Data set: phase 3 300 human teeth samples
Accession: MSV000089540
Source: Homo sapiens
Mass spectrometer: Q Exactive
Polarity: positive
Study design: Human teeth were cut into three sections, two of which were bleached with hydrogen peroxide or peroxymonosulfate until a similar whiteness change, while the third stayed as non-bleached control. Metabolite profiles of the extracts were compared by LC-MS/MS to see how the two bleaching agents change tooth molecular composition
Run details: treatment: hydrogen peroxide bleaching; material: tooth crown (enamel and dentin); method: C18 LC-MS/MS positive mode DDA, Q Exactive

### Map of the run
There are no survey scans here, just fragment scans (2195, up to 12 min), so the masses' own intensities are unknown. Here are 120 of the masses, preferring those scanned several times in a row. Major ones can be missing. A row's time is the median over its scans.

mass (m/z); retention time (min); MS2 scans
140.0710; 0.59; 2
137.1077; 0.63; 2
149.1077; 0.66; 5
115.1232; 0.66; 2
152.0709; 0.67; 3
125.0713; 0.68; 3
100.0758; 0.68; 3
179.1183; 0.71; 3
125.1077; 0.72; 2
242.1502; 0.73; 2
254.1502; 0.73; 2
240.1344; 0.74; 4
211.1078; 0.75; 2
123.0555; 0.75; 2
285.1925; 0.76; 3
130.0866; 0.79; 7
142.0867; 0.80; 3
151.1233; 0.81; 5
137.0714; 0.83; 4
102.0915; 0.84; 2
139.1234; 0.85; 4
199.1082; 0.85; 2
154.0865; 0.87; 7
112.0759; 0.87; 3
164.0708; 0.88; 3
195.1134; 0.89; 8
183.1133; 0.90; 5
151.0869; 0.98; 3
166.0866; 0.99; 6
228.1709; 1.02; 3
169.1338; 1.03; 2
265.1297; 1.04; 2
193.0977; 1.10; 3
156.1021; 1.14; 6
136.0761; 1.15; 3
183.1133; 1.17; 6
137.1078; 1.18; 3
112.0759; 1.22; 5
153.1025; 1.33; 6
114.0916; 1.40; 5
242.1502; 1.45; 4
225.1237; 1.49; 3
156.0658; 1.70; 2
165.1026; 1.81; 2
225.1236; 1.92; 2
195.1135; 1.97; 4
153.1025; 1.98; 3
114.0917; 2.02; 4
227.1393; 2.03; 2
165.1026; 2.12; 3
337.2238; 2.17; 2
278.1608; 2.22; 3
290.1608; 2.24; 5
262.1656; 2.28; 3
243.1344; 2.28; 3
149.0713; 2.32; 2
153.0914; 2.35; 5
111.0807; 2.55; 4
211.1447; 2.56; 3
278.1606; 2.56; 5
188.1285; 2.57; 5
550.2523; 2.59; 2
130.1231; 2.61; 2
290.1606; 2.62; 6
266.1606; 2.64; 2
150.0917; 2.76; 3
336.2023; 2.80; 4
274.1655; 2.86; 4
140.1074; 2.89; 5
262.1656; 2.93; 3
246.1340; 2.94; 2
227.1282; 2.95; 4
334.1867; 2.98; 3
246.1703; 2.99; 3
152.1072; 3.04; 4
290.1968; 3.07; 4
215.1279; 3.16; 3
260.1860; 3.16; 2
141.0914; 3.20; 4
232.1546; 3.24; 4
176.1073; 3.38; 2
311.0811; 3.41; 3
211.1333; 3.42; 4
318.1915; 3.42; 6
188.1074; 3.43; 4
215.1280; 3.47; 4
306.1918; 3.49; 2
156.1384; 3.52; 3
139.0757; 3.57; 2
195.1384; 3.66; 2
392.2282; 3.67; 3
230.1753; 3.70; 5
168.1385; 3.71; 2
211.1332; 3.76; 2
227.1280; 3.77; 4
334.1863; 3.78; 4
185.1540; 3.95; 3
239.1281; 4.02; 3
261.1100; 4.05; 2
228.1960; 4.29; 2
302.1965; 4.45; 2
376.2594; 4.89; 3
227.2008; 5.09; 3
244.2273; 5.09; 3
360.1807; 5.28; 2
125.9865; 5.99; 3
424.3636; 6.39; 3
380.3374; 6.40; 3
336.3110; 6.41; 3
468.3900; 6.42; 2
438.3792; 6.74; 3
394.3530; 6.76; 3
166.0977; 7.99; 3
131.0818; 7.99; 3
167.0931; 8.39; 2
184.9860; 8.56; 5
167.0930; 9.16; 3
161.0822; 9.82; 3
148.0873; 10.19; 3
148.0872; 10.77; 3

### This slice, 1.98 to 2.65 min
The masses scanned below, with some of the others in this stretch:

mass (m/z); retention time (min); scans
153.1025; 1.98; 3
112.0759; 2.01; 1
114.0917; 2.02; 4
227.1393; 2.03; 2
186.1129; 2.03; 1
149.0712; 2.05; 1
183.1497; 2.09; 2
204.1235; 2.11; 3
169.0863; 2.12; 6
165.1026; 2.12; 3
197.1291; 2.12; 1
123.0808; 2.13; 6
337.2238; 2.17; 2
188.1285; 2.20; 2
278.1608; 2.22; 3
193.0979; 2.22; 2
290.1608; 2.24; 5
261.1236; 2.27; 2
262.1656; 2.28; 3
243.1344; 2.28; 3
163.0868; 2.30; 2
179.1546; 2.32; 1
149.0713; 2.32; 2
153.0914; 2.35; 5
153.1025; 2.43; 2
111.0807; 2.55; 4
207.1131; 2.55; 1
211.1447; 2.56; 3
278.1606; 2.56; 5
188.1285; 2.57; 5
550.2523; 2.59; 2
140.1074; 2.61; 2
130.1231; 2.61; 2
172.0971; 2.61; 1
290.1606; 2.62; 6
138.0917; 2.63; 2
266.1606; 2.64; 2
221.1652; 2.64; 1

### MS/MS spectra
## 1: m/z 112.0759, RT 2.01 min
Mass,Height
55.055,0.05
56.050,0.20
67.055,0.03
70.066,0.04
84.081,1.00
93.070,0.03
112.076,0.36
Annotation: Composition C6H10NO+; not identified further. (p = 1.00).
Chance of each structure for C6H11NO2 [M+H-H2O]+:
Pipecolic acid, O=C(O)C1CCCCN1 0.15
Nipecotic acid, O=C(O)C1CCCNC1 0.07
2-(butylideneamino)acetic acid, CCCC=NCC(=O)O 0.04
other 0.74
Fragment ions:
m/z 55.055 C4H7+ loss of C2H3NO
m/z 56.050 C3H6N+ loss of C3H4O
m/z 84.081 C5H10N+ loss of CO
m/z 112.076 C6H10NO+ (precursor)

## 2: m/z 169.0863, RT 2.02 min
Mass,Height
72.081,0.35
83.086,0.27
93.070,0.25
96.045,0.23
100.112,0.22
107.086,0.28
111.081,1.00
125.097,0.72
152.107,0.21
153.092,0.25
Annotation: Composition C9H13O3+; not identified further. (p = 0.99).
Fragment ions:
m/z 83.086 C6H11+ loss of C3H2O3
m/z 93.070 C7H9+ loss of C2H4O3
m/z 107.086 C8H11+ loss of CH2O3
m/z 111.081 C7H11O+ loss of C2H2O2
m/z 125.097 C8H13O+ loss of CO2

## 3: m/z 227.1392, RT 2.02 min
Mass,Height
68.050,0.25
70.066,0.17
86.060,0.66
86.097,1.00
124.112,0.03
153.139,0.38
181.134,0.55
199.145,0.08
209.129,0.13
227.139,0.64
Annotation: C11H19N2O3+; most likely C11H18N2O3 as [M+H]+. No structure assigned. (p = 0.96).
Chance of each structure for C11H18N2O3 [M+H]+:
CC(C)CC1NC(=O)C2C(O)CCN2C1=O 0.27
cyclo(L-Leu-L-4-Hyp), CC(C)CC1NC(=O)C2CC(O)CN2C1=O 0.12
cyclo(2-Hydroxy-Pro-Leu), CC(C)CC1NC(=O)C2(O)CCCN2C1=O 0.09
CCC(C)C1NC(=O)C2C(O)CCN2C1=O 0.06
CC(C)CC1N=C(O)C2CCC(O)N2C1=O 0.06
other 0.40
Fragment ions:
m/z 68.050 C4H6N+
m/z 70.066 C4H8N+
m/z 86.060 C4H8NO+
m/z 86.097 C5H12N+
m/z 153.139 C9H17N2+ loss of C2H2O3
m/z 181.134 C10H17N2O+ loss of CH2O2
m/z 199.145 C10H19N2O2+ loss of CO
m/z 209.129 C11H17N2O2+ loss of H2O
m/z 227.139 C11H19N2O3+ (precursor)

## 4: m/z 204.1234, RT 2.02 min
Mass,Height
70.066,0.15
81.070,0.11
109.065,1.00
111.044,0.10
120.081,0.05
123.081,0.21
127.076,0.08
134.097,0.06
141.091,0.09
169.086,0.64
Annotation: Composition C9H18NO4+; not identified further. (p = 1.00). Class: Lactones.
Fragment ions:
m/z 81.070 C6H9+
m/z 109.065 C7H9O+
m/z 111.044 C6H7O2+
m/z 123.081 C8H11O+
m/z 127.076 C7H11O2+ loss of C2H7NO2
m/z 141.091 C8H13O2+ loss of CH5NO2
m/z 169.086 C9H13O3+ loss of H2O + NH3

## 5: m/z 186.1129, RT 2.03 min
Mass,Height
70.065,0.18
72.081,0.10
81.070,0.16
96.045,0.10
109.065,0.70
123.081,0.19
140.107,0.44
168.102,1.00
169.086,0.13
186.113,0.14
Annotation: Tentatively 2-[1-(2-amino-2-oxoethyl)cyclopentyl]acetic acid, NC(=O)CC1(CC(=O)O)CCCC1 (C9H15NO3, [M+H]+). (p = 0.64).
Chance of each structure for C9H15NO3 [M+H]+:
2-[1-(2-amino-2-oxoethyl)cyclopentyl]acetic acid, NC(=O)CC1(CC(=O)O)CCCC1 0.64
other 0.36
Fragment ions:
m/z 70.065 C4H8N+
m/z 72.081 C4H10N+
m/z 81.070 C6H9+
m/z 96.045 C5H6NO+ loss of C4H10O2
m/z 109.065 C7H9O+ loss of C2H7NO2
m/z 123.081 C8H11O+ loss of CH5NO2
m/z 140.107 C8H14NO+ loss of CH2O2
m/z 168.102 C9H14NO2+ loss of H2O
m/z 169.086 C9H13O3+ loss of NH3
m/z 186.113 C9H16NO3+ (precursor)

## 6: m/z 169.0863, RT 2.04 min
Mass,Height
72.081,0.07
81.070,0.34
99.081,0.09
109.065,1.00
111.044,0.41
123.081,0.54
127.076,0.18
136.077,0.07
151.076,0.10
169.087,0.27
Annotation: Composition C9H13O3+; not identified further. (p = 1.00).
Fragment ions:
m/z 81.070 C6H9+ loss of C3H4O3
m/z 99.081 C6H11O+ loss of C3H2O2
m/z 109.065 C7H9O+ loss of C2H4O2
m/z 111.044 C6H7O2+ loss of C3H6O
m/z 123.081 C8H11O+ loss of CH2O2
m/z 127.076 C7H11O2+ loss of C2H2O
m/z 151.076 C9H11O2+ loss of H2O
m/z 169.087 C9H13O3+ (precursor)

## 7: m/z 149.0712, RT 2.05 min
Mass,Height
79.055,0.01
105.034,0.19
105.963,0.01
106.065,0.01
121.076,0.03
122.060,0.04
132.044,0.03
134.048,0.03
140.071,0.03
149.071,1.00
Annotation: Composition C8H9N2O+; not identified further. (p = 1.00).
Fragment ions:
m/z 79.055 C6H7+ loss of C2H2N2O
m/z 105.034 C7H5O+ loss of CH4N2
m/z 106.065 C7H8N+ loss of HNCO
m/z 121.076 C7H9N2+ loss of CO
m/z 122.060 C7H8NO+ loss of HCN
m/z 132.044 C8H6NO+ loss of NH3
m/z 134.048 C7H6N2O+•
m/z 149.071 C8H9N2O+ (precursor)

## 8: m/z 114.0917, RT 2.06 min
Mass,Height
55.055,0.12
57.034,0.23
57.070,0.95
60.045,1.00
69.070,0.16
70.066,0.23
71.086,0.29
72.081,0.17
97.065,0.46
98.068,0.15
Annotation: Composition C6H12NO+; not identified further. (p = 0.99).
Fragment ions:
m/z 55.055 C4H7+ loss of C2H5NO
m/z 57.034 C3H5O+ loss of C3H7N
m/z 57.070 C4H9+ loss of C2H3NO
m/z 60.045 C2H6NO+ loss of C4H6
m/z 69.070 C5H9+ loss of CH3NO
m/z 70.066 C4H8N+ loss of C2H4O
m/z 71.086 C5H11+ loss of HNCO
m/z 72.081 C4H10N+ loss of C2H2O
m/z 97.065 C6H9O+ loss of NH3

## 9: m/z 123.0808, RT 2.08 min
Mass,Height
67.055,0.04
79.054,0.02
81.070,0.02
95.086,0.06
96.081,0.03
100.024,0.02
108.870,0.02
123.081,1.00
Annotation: C8H11O+; most likely C8H10O as [M+H]+. No structure assigned. (p = 0.97).
Fragment ions:
m/z 67.055 C5H7+ loss of C3H4O
m/z 79.054 C6H7+ loss of C2H4O
m/z 81.070 C6H9+ loss of C2H2O
m/z 95.086 C7H11+ loss of CO
m/z 123.081 C8H11O+ (precursor)

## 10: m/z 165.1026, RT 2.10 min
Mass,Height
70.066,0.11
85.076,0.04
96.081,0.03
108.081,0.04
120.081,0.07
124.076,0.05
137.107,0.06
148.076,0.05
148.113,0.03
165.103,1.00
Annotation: Composition C9H13N2O+; not identified further. (p = 0.99).
Fragment ions:
m/z 70.066 C4H8N+ loss of C5H5NO
m/z 85.076 C4H9N2+ loss of C5H4O
m/z 96.081 C6H10N+ loss of C3H3NO
m/z 108.081 C7H10N+ loss of C2H3NO
m/z 120.081 C8H10N+ loss of CH3NO
m/z 124.076 C7H10NO+ loss of C2H3N
m/z 137.107 C8H13N2+ loss of CO
m/z 148.076 C9H10NO+ loss of NH3
m/z 165.103 C9H13N2O+ (precursor)

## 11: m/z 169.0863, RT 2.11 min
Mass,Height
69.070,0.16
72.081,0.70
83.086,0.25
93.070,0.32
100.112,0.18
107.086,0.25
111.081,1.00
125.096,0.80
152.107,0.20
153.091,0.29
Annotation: Composition C9H13O3+; not identified further. (p = 0.99).
Fragment ions:
m/z 69.070 C5H9+
m/z 83.086 C6H11+ loss of C3H2O3
m/z 93.070 C7H9+ loss of C2H4O3
m/z 107.086 C8H11+ loss of CH2O3
m/z 111.081 C7H11O+ loss of C2H2O2
m/z 125.096 C8H13O+ loss of CO2

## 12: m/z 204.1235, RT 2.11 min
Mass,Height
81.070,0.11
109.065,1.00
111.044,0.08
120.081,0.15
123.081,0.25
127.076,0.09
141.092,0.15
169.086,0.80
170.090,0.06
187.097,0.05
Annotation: Composition C9H18NO4+; not identified further. (p = 1.00). Class: Lactones.
Fragment ions:
m/z 81.070 C6H9+
m/z 109.065 C7H9O+
m/z 111.044 C6H7O2+
m/z 123.081 C8H11O+
m/z 127.076 C7H11O2+ loss of C2H7NO2
m/z 141.092 C8H13O2+ loss of CH5NO2
m/z 169.086 C9H13O3+ loss of H2O + NH3
m/z 187.097 C9H15O4+ loss of NH3

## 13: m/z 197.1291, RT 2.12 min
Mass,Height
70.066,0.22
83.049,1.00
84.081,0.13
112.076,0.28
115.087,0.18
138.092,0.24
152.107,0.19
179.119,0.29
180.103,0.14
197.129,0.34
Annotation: Composition C10H17N2O2+; not identified further. (p = 0.94).
Fragment ions:
m/z 70.066 C4H8N+
m/z 83.049 C5H7O+
m/z 84.081 C5H10N+
m/z 112.076 C6H10NO+ loss of C4H7NO
m/z 115.087 C5H11N2O+ loss of C5H6O
m/z 138.092 C8H12NO+ loss of C2H5NO
m/z 152.107 C9H14NO+ loss of CH3NO
m/z 179.119 C10H15N2O+ loss of H2O
m/z 180.103 C10H14NO2+ loss of NH3
m/z 197.129 C10H17N2O2+ (precursor)

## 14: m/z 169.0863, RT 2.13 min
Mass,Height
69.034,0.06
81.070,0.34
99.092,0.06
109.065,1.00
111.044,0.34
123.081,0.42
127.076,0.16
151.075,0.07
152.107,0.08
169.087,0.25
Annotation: Composition C9H13O3+; not identified further. (p = 1.00).
Fragment ions:
m/z 69.034 C4H5O+
m/z 81.070 C6H9+ loss of C3H4O3
m/z 109.065 C7H9O+ loss of C2H4O2
m/z 111.044 C6H7O2+ loss of C3H6O
m/z 123.081 C8H11O+ loss of CH2O2
m/z 127.076 C7H11O2+ loss of C2H2O
m/z 151.075 C9H11O2+ loss of H2O
m/z 169.087 C9H13O3+ (precursor)

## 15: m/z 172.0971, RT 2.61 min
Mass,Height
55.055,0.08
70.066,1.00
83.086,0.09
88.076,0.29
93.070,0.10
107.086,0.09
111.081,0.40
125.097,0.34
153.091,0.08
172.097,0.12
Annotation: Tentatively pyrrolidin-1-yl 3-oxobutanoate, CC(=O)CC(=O)ON1CCCC1 (C8H13NO3, [M+H]+). (p = 0.64).
Chance of each structure for C8H13NO3 [M+H]+:
pyrrolidin-1-yl 3-oxobutanoate, CC(=O)CC(=O)ON1CCCC1 0.64
[(E)-butan-2-ylideneamino] 3-oxobutanoate, CCC(C)=NOC(=O)CC(C)=O 0.05
other 0.31
Fragment ions:
m/z 55.055 C4H7+
m/z 70.066 C4H8N+
m/z 83.086 C6H11+ loss of C2H3NO3
m/z 88.076 C4H10NO+ loss of C4H4O2
m/z 93.070 C7H9+ loss of CH5NO3
m/z 111.081 C7H11O+ loss of CH3NO2
m/z 172.097 C8H14NO3+ (precursor)

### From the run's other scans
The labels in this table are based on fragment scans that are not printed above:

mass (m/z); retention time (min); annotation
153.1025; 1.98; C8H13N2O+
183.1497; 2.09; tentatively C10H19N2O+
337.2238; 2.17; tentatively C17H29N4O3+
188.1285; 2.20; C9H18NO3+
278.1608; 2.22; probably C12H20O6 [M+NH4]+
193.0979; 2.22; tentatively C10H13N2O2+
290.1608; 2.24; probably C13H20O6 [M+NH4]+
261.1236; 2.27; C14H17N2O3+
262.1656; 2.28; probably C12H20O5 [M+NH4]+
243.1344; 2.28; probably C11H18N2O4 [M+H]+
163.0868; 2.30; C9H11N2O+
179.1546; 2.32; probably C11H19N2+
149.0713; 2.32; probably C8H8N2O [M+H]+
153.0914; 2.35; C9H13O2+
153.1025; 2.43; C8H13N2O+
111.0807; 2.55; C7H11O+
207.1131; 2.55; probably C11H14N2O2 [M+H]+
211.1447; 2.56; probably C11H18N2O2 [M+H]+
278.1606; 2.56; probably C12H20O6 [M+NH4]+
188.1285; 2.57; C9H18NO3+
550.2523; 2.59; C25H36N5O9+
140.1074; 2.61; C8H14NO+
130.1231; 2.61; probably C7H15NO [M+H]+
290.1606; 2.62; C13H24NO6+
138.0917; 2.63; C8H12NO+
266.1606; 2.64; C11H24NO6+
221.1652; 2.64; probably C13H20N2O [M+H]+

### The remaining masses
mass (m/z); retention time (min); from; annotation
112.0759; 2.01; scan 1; C6H10NO+
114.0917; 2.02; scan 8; C6H12NO+
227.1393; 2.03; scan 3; probably C11H18N2O3 [M+H]+
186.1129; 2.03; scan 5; tentatively 2-[1-(2-amino-2-oxoethyl)cyclopentyl]acetic acid, C9H15NO3 [M+H]+
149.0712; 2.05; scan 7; C8H9N2O+
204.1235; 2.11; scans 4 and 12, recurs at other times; C9H18NO4+ (perhaps background, or a peak's tail)
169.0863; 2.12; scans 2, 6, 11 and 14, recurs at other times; C9H13O3+ (perhaps background, or a peak's tail)
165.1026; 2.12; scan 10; C9H13N2O+
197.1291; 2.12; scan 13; C10H17N2O2+
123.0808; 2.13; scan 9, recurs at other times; probably C8H10O [M+H]+ (perhaps background, or a peak's tail)
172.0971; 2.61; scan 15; tentatively pyrrolidin-1-yl 3-oxobutanoate, C8H13NO3 [M+H]+